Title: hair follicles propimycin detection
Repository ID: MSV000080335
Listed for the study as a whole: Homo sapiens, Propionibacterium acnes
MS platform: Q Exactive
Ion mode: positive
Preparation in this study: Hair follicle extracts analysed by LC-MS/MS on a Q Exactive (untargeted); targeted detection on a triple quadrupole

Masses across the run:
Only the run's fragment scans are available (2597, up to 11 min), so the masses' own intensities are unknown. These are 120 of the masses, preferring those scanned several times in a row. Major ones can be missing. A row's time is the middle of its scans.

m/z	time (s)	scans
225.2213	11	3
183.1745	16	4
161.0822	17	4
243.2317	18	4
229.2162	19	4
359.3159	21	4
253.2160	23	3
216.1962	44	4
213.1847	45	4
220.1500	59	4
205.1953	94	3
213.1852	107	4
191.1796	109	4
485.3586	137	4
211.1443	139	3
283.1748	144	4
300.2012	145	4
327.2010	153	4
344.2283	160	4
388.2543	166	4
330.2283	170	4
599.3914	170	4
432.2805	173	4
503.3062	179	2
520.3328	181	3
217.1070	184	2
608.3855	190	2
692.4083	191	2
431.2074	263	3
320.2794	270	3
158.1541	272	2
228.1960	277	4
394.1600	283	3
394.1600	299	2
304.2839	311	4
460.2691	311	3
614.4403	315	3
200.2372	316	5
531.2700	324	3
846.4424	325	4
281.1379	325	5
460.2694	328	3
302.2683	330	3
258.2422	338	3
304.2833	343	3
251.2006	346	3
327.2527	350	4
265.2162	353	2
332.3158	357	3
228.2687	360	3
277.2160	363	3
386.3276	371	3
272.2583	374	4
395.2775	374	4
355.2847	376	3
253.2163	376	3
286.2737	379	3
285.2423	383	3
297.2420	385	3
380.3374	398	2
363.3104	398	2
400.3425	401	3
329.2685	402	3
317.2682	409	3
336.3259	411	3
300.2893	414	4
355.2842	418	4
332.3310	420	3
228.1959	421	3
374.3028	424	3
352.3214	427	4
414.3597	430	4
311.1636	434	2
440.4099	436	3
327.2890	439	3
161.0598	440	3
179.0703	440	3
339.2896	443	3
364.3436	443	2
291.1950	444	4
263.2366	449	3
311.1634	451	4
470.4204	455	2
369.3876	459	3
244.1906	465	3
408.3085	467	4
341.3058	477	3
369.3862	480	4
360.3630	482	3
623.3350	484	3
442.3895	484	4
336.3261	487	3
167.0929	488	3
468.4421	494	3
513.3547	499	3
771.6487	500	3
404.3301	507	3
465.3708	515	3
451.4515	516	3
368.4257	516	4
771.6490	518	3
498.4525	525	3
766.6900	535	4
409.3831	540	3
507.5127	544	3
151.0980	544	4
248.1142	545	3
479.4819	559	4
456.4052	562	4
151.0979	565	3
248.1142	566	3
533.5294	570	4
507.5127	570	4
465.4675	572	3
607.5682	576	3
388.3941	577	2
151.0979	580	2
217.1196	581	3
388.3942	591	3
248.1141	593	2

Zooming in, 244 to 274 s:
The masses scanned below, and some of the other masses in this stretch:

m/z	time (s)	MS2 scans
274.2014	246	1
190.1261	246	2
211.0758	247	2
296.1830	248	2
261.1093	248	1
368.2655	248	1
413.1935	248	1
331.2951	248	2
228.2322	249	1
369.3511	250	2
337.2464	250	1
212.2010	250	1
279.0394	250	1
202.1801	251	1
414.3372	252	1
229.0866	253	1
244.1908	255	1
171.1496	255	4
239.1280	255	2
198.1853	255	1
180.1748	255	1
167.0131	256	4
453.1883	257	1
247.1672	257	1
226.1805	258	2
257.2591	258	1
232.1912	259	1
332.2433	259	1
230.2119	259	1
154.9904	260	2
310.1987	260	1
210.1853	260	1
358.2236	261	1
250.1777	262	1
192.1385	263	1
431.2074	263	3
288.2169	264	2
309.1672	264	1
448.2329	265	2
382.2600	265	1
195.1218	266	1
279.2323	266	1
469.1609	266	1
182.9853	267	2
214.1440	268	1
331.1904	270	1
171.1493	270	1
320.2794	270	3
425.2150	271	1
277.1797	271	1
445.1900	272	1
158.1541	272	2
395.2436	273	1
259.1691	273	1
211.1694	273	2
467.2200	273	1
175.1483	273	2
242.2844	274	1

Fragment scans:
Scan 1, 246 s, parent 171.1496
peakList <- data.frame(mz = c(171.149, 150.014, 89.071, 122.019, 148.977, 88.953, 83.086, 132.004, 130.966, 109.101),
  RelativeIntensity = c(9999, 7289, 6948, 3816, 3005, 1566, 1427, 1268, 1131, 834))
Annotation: Tentative composition C9H19N2O+. The call may need more than this one scan.

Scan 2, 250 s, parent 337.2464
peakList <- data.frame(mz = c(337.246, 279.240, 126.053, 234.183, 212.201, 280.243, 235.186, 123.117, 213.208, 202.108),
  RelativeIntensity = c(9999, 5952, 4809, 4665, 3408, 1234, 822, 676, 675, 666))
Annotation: [M+Na]+ of C17H34N2O3, probably 2-[3-(decanoylamino)propyl-dimethylazaniumyl]acetate, CCCCCCCCCC(=O)NCCC[N+](C)(C)CC(=O)[O-].
Ranked candidates for C17H34N2O3 [M+Na]+:
- 2-[3-(decanoylamino)propyl-dimethylazaniumyl]acetate, CCCCCCCCCC(=O)NCCC[N+](C)(C)CC(=O)[O-], p=0.70
- none of these, p=0.30
Assigned peaks:
- 337.246 = precursor
- 279.240 = C15H32N2NaO+ (*[N+](C)(C)CCCNC(=O)CCCCCCCCC)
- 234.183 = C13H25NNaO+
- 212.201 = C13H26NO+ (*CCCNC(=O)CCCCCCCCC)
- 126.053 = C4H9NNaO2+

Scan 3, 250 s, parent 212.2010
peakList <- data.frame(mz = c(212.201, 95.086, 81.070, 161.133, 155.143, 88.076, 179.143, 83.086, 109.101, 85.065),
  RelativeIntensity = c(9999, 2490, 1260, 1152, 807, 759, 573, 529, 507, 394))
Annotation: The ion is C13H26NO+.
Assigned peaks:
- 212.201 = precursor
- 155.143 = C10H19O+ (C3H7N lost)
- 109.101 = C8H13+
- 95.086 = C7H11+
- 88.076 = C4H10NO+
- 85.065 = C5H9O+
- 83.086 = C6H11+
- 81.070 = C6H9+

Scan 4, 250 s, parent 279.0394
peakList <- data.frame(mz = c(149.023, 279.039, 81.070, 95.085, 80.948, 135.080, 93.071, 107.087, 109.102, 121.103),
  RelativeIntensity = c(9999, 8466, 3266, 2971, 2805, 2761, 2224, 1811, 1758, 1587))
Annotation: Tentative composition C12H13ClNaO4+.
Assigned peaks:
- 279.039 = precursor
- 149.023 = C8H5O3+
- 135.080 = C9H11O+
- 107.087 = C8H11+
- 95.085 = C7H11+
- 93.071 = C7H9+
- 81.070 = C6H9+

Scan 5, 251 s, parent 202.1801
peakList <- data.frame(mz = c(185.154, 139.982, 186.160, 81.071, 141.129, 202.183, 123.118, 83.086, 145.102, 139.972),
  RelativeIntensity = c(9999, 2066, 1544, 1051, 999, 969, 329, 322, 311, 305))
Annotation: The ion is C11H24NO2+.
Assigned peaks:
- 185.154 = C11H21O2+ (NH3 lost)
- 81.071 = C6H9+

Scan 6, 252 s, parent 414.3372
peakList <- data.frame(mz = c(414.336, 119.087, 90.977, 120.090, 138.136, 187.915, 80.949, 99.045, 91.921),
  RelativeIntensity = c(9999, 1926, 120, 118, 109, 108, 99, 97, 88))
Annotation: The ion is C27H44NO2+.

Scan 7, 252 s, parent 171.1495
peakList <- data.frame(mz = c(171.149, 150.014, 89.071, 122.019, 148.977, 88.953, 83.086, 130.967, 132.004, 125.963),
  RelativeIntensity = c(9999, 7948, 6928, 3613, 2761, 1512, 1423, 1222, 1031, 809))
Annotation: Tentative composition C9H19N2O+. The call may need more than this one scan.

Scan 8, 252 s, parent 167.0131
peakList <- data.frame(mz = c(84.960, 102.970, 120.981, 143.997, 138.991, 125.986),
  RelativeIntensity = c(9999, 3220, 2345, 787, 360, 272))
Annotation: Reads as inorganic or metal-containing ion.

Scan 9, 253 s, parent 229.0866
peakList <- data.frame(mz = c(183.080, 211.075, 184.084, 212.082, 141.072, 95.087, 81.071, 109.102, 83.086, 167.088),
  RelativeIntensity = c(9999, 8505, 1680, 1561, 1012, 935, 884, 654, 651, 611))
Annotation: Ion C14H13O3+, likely [M+H]+ of C14H12O3; structure open.
Assigned peaks:
- 211.075 = C14H11O2+ (H2O lost)
- 183.080 = C13H11O+ (CH2O2 lost)
- 81.071 = C6H9+

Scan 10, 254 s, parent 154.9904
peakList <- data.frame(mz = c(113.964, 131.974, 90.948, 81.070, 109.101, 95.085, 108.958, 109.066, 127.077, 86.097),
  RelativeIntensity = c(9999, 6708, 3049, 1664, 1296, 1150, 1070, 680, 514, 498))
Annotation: Probably not a sample metabolite as such: iron adduct ion, FeC4H7N2O+.

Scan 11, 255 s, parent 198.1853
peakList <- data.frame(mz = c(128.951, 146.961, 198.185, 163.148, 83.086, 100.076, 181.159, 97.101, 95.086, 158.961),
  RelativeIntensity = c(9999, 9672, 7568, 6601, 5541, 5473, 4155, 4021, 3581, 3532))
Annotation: The ion is C12H24NO+. Another ion of the same compound would help confirm this.
Assigned peaks:
- 198.185 = precursor
- 181.159 = C12H21O+ (NH3 lost)
- 163.148 = C12H19+ (H2O + NH3 lost)
- 100.076 = C5H10NO+ (C7H14 lost)
- 97.101 = C7H13+
- 95.086 = C7H11+
- 83.086 = C6H11+

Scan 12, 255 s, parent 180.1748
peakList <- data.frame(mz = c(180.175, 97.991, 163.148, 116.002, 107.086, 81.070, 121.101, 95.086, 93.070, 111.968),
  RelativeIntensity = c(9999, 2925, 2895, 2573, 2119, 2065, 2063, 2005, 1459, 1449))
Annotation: The ion is C12H22N+. May be an in-source fragment.
Assigned peaks:
- 180.175 = precursor
- 163.148 = C12H19+ (NH3 lost)
- 107.086 = C8H11+ (C4H11N lost)
- 95.086 = C7H11+ (C5H11N lost)
- 93.070 = C7H9+ (C5H13N lost)
- 81.070 = C6H9+ (C6H13N lost)

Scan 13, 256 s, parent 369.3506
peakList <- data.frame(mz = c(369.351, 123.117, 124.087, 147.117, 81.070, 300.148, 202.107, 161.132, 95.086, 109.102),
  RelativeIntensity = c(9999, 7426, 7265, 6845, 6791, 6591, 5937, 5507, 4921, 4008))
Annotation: Low-mass fragments fit 161.132 C12H17+, 147.117 C11H15+, 95.086 C7H11+, 81.070 C6H9+. No confident formula. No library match.

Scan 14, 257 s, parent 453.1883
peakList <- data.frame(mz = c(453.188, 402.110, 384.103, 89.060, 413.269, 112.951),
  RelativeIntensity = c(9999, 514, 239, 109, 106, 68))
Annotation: The ion is C24H30NaO7+. Another ion of the same compound would help confirm this.

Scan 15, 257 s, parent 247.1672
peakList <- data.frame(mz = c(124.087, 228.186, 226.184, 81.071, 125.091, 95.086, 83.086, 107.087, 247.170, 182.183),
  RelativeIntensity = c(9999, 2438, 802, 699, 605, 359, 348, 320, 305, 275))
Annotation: Tentative composition C12H19N6+. The call may need more than this one scan.
Assigned peaks:
- 124.087 = C6H10N3+
- 81.071 = C6H9+

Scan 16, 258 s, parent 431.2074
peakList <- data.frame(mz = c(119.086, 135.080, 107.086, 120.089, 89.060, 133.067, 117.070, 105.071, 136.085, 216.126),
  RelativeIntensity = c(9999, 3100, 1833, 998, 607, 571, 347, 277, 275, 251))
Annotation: The ion is C24H31O7+.
Assigned peaks:
- 135.080 = C9H11O+
- 119.086 = C9H11+
- 107.086 = C8H11+

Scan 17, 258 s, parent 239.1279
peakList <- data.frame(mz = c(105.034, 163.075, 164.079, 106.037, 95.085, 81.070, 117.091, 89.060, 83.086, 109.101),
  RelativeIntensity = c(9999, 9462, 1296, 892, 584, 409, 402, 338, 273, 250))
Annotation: Ion C13H19O4+, likely [M+H]+ of C13H18O4; structure open. Class: Benzene and substituted derivatives.
Assigned peaks:
- 163.075 = C10H11O2+ (C3H8O2 lost)
- 117.091 = C6H13O2+
- 105.034 = C7H5O+
- 95.085 = C7H11+
- 81.070 = C6H9+

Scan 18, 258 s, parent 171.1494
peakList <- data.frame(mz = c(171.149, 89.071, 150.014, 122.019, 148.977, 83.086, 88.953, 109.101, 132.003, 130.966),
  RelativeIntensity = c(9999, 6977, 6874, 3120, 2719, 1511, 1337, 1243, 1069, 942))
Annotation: Tentative composition C9H19N2O+. The call may need more than this one scan.

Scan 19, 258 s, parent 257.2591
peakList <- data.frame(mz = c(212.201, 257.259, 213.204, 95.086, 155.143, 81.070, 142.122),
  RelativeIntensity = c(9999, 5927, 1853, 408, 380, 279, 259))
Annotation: [M+H]+ of C15H32N2O, probably N-[3-(dimethylamino)propyl]decanamide, CCCCCCCCCC(=O)NCCCN(C)C. Class: Fatty Acyls.
Ranked candidates for C15H32N2O [M+H]+:
- N-[3-(dimethylamino)propyl]decanamide, CCCCCCCCCC(=O)NCCCN(C)C, p=0.79
- none of these, p=0.21
Assigned peaks:
- 257.259 = precursor
- 212.201 = C13H26NO+ (C2H7N lost)
- 95.086 = C7H11+

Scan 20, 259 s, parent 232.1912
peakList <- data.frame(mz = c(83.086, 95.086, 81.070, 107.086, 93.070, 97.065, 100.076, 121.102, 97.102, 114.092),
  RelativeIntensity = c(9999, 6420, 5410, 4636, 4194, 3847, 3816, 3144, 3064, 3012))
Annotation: The ion is C12H26NO3+.
Assigned peaks:
- 107.086 = C8H11+
- 100.076 = C5H10NO+
- 97.102 = C7H13+
- 97.065 = C6H9O+
- 95.086 = C7H11+
- 93.070 = C7H9+
- 83.086 = C6H11+
- 81.070 = C6H9+

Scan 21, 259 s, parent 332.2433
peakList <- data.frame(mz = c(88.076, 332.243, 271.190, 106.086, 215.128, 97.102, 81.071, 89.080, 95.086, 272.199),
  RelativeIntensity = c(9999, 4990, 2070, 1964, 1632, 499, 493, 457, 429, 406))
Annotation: Ion C17H34NO5+, likely [M+H]+ of C17H33NO5; structure open.
Ranked candidates for C17H33NO5 [M+H]+:
- O=C(O)CCCCCCCCCCCC(=O)OCCNCCO (in silico), p=0.21
- none of these, p=0.79
Assigned peaks:
- 332.243 = precursor
- 271.190 = C15H27O4+ (C2H7NO lost)
- 215.128 = C11H19O4+
- 106.086 = C4H12NO2+
- 97.102 = C7H13+
- 95.086 = C7H11+
- 88.076 = C4H10NO+
- 81.071 = C6H9+

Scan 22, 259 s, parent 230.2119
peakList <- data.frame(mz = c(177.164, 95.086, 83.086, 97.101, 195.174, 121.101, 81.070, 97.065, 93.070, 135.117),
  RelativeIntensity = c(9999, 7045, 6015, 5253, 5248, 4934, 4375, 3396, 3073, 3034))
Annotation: Ion C13H28NO2+, likely [M+H]+ of C13H27NO2; structure open.
Ranked candidates for C13H27NO2 [M+H]+:
- NC(=O)CCCCCCCCCCCCO (in silico), p=0.07
- 13-amino-tridecanoic acid, NCCCCCCCCCCCCC(=O)O, p=0.05
- 12-aminotridecanoic acid, CC(N)CCCCCCCCCCC(=O)O, p=0.05
- none of these, p=0.83
Assigned peaks:
- 195.174 = C13H23O+ (H2O + NH3 lost)
- 177.164 = C13H21+ (2 H2O + NH3 lost)
- 97.101 = C7H13+
- 97.065 = C6H9O+
- 95.086 = C7H11+
- 93.070 = C7H9+
- 83.086 = C6H11+
- 81.070 = C6H9+

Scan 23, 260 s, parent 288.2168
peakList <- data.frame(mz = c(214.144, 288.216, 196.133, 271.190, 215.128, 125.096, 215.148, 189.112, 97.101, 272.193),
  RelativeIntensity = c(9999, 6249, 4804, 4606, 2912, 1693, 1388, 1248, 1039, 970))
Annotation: The ion is C15H30NO4+.
Assigned peaks:
- 288.216 = precursor
- 271.190 = C15H27O4+ (NH3 lost)
- 215.128 = C11H19O4+ (C4H11N lost)
- 214.144 = C11H20NO3+ (C4H10O lost)
- 189.112 = C9H17O4+ (C6H13N lost)
- 125.096 = C8H13O+
- 97.101 = C7H13+

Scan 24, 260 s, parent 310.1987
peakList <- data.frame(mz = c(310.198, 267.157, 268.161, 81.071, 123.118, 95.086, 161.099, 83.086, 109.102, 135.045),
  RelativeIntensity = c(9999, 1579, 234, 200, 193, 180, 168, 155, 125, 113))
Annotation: Ion C15H29NNaO4+, likely [M+Na]+ of C15H29NO4; structure open. Another ion of the same compound would help confirm this.
Assigned peaks:
- 310.198 = precursor
- 267.157 = C13H24NaO4+ (C2H5N lost)
- 135.045 = C8H7O2+
- 95.086 = C7H11+
- 83.086 = C6H11+
- 81.071 = C6H9+

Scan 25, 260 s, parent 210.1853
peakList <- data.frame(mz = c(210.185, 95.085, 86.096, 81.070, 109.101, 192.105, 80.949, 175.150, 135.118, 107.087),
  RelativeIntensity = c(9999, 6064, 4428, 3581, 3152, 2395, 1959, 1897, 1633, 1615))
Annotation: The ion is C13H24NO+.
Ranked candidates for C13H23NO [M+H]+:
- Labienoxime, C=CC(C)=CCC(C)(C)C(=NO)C(C)C, p=0.07
- SW-B, CCCCC(C)C=C(C)C=C(C)C(N)=O, p=0.04
- none of these, p=0.89
Assigned peaks:
- 210.185 = precursor
- 109.101 = C8H13+
- 95.085 = C7H11+
- 86.096 = C5H12N+
- 81.070 = C6H9+

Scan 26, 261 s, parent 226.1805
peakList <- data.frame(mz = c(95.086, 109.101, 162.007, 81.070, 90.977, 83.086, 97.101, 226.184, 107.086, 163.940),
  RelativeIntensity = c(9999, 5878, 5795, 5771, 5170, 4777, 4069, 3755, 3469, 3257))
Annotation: Tentative composition C13H24NO2+.
Assigned peaks:
- 109.101 = C8H13+
- 107.086 = C8H11+
- 97.101 = C7H13+
- 95.086 = C7H11+
- 83.086 = C6H11+
- 81.070 = C6H9+

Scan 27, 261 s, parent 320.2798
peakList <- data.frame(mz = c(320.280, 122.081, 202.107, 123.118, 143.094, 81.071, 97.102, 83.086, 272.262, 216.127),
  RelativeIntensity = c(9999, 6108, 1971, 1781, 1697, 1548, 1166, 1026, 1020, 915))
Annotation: Tentative composition C17H38NO4+.
Assigned peaks:
- 320.280 = precursor
- 122.081 = C4H12NO3+
- 97.102 = C7H13+
- 83.086 = C6H11+
- 81.071 = C6H9+

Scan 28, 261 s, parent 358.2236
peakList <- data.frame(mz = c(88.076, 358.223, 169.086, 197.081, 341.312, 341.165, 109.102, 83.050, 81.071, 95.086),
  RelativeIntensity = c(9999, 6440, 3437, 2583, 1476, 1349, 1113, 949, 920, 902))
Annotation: Low-mass fragments fit 95.086 C7H11+, 88.076 C4H10NO+, 83.050 C5H7O+, 81.071 C6H9+. Candidate ion formulas, none certain: C18H32NO6+ 0.41. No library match.

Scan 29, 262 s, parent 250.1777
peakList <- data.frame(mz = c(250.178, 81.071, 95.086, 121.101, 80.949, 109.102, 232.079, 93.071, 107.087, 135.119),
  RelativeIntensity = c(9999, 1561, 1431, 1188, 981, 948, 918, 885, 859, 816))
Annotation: [M+Na]+ of C13H25NO2; a weak lead is 13-aminotridec-8-enoic acid, NCCCCC=CCCCCCCC(=O)O or something close to it. Class: Fatty Acyls. Another ion of the same compound would help confirm this.
Assigned peaks:
- 250.178 = precursor
- 109.102 = C8H13+
- 95.086 = C7H11+
- 93.071 = C7H9+
- 81.071 = C6H9+

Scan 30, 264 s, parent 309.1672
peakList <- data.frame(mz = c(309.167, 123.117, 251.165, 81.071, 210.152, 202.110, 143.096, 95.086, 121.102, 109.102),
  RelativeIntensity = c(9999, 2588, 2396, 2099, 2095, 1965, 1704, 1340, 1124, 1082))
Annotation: Low-mass fragments fit 109.102 C8H13+, 95.086 C7H11+, 81.071 C6H9+. No confident formula. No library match.

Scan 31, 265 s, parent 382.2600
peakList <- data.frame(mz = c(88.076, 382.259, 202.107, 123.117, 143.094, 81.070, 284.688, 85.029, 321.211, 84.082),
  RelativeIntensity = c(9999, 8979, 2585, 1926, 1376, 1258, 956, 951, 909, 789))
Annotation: Tentative composition C21H36NO5+.
Assigned peaks:
- 382.259 = precursor
- 202.107 = C9H16NO4+
- 88.076 = C4H10NO+
- 85.029 = C4H5O2+
- 84.082 = C5H10N+
- 81.070 = C6H9+

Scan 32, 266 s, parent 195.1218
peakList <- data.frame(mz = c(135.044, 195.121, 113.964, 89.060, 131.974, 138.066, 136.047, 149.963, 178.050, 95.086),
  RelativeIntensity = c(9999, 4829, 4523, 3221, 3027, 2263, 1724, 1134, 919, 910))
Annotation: Tentative composition C11H16NO2+. The selected precursor is its M+1 isotope peak.

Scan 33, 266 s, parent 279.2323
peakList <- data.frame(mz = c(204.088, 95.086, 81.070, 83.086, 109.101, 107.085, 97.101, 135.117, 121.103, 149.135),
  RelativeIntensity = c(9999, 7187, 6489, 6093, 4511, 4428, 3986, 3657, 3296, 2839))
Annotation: The ion is C18H31O2+.
Ranked candidates:
- 12-hydroxyoctadec-9-eneperoxoic acid, CCCCCCC(O)CC=CCCCCCCCC(=O)OO as [M+H-2H2O]+, p=0.06
- octadeca-9,12-dieneperoxoic acid, CCCCCC=CCC=CCCCCCCCC(=O)OO as [M+H-H2O]+, p=0.04
- none of these, p=0.90
Assigned peaks:
- 109.101 = C8H13+
- 107.085 = C8H11+
- 97.101 = C7H13+
- 95.086 = C7H11+
- 83.086 = C6H11+
- 81.070 = C6H9+

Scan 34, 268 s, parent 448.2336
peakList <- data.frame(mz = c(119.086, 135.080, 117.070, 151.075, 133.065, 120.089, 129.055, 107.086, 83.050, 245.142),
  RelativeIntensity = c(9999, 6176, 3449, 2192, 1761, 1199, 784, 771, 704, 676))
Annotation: Ion C24H34NO7+, likely [M+NH4]+ of C24H30O7; structure open. A better scan would help confirm this.
Assigned peaks:
- 151.075 = C9H11O2+
- 135.080 = C9H11O+
- 133.065 = C9H9O+
- 129.055 = C6H9O3+
- 119.086 = C9H11+
- 117.070 = C9H9+
- 107.086 = C8H11+
- 83.050 = C5H7O+

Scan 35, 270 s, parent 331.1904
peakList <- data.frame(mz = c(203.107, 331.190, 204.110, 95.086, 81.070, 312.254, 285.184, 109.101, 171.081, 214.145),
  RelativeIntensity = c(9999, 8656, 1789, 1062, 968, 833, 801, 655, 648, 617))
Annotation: Tentatively 15-Hydroxy-7-oxodehydroabietic acid, CC(C)(O)c1ccc2c(c1)C(=O)CC1C(C)(C(=O)O)CCCC21C (C20H26O4, [M+H]+). Class: Prenol lipids.
Ranked candidates for C20H26O4 [M+H]+:
- 15-Hydroxy-7-oxodehydroabietic acid, CC(C)(O)c1ccc2c(c1)C(=O)CC1C(C)(C(=O)O)CCCC21C, p=0.59
- none of these, p=0.41
Assigned peaks:
- 331.190 = precursor
- 285.184 = C19H25O2+ (CH2O2 lost)
- 203.107 = C13H15O2+
- 171.081 = C12H11O+
- 109.101 = C8H13+
- 95.086 = C7H11+
- 81.070 = C6H9+

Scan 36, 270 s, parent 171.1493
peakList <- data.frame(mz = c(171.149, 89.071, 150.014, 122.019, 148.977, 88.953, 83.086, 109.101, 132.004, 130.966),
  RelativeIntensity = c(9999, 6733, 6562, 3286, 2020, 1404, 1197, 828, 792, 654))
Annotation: Tentative composition C9H19N2O+. The call may need more than this one scan.

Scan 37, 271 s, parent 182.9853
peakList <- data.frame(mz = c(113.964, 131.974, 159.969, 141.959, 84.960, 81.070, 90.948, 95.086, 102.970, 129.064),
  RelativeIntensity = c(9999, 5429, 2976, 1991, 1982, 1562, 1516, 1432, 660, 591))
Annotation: Reads as inorganic or metal-containing ion.

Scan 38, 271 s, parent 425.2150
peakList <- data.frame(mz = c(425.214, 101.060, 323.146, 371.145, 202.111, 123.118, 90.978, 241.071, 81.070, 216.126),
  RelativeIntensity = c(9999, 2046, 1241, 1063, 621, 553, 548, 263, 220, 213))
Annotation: Low-mass fragments fit 81.070 C6H9+. No confident formula. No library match.

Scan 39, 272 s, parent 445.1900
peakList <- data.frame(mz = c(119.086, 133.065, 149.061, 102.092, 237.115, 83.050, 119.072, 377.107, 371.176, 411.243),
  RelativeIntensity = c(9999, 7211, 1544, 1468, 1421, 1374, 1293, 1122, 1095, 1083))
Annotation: Low-mass fragments fit 119.086 C9H11+, 102.092 C5H12NO+, 83.050 C5H7O+. Candidate ion formulas, none certain: C22H29N4O4S+ 0.16. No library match.

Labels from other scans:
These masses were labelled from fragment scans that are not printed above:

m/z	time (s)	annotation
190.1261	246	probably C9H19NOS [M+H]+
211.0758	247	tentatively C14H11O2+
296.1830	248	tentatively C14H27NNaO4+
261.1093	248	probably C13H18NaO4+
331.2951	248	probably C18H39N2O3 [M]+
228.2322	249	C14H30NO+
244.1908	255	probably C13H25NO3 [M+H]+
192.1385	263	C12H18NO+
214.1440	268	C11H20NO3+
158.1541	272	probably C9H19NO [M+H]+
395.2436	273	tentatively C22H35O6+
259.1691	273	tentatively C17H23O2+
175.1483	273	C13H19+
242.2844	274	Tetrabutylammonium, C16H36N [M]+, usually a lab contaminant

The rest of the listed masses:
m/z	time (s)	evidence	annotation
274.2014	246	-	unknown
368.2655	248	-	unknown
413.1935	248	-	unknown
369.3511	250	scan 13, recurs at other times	unknown (perhaps background, or a peak's tail)
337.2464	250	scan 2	likely 2-[3-(decanoylamino)propyl-dimethylazaniumyl]acetate, C17H34N2O3 [M+Na]+, usually a lab contaminant
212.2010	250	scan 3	C13H26NO+
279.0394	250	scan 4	tentatively C12H13ClNaO4+
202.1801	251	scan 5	C11H24NO2+
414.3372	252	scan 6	probably C27H44NO2+
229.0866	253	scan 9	probably C14H12O3 [M+H]+
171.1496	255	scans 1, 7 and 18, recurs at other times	tentatively C9H19N2O+ (perhaps background, or a peak's tail)
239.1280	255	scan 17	probably C13H18O4 [M+H]+
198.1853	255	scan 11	probably C12H24NO+
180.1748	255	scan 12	C12H22N+
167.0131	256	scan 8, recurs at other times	probably an inorganic or metal-containing ion (perhaps background, or a peak's tail)
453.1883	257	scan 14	probably C24H30NaO7+
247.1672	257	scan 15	tentatively C12H19N6+
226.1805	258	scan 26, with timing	probably [M+H-H2O]+ of the molecule that gives 244.1908 (C13H25NO3)
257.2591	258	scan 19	likely N-[3-(dimethylamino)propyl]decanamide, C15H32N2O [M+H]+, usually a lab contaminant
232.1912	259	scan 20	C12H26NO3+
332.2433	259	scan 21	probably C17H33NO5 [M+H]+
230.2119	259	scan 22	probably C13H27NO2 [M+H]+
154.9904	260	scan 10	probably an iron adduct ion
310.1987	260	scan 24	probably C15H29NO4 [M+Na]+
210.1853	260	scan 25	C13H24NO+
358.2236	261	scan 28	unknown
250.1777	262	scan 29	tentatively 13-aminotridec-8-enoic acid or an isomer, C13H25NO2 [M+Na]+
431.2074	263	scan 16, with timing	probably [M+H]+ of the molecule that gives 448.2329 (C24H30O7)
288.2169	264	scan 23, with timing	probably [M+H]+ of the molecule that gives 310.1987 (C15H29NO4)
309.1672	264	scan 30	unknown
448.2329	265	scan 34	probably C24H30O7 [M+NH4]+
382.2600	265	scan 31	tentatively C21H36NO5+
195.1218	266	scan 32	perhaps an isotope peak of C11H16NO2+
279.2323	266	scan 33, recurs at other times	C18H31O2+ (perhaps background, or a peak's tail)
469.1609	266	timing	probably [M+K]+ of the molecule that gives 448.2329 (C24H30O7)
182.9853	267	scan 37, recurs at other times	probably an inorganic or metal-containing ion (perhaps background, or a peak's tail)
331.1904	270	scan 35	tentatively 15-Hydroxy-7-oxodehydroabietic acid, C20H26O4 [M+H]+
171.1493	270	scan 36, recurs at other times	tentatively C9H19N2O+ (perhaps background, or a peak's tail)
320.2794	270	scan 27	tentatively C17H38NO4+
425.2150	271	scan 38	unknown
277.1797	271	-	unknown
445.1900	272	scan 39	unknown
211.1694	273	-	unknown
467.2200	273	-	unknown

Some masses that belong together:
- At 255 s, 2 masses probably come from one molecule, C13H25NO3: 244.1908 [M+H]+ and 226.1805 [M+H-H2O]+.
- At 260 s, 2 masses probably come from one molecule, C15H29NO4: 310.1987 [M+Na]+ and 288.2169 [M+H]+.
- At 265 s, 3 masses probably come from one molecule, C24H30O7: 448.2329 [M+NH4]+, 431.2074 [M+H]+ and 469.1609 [M+K]+.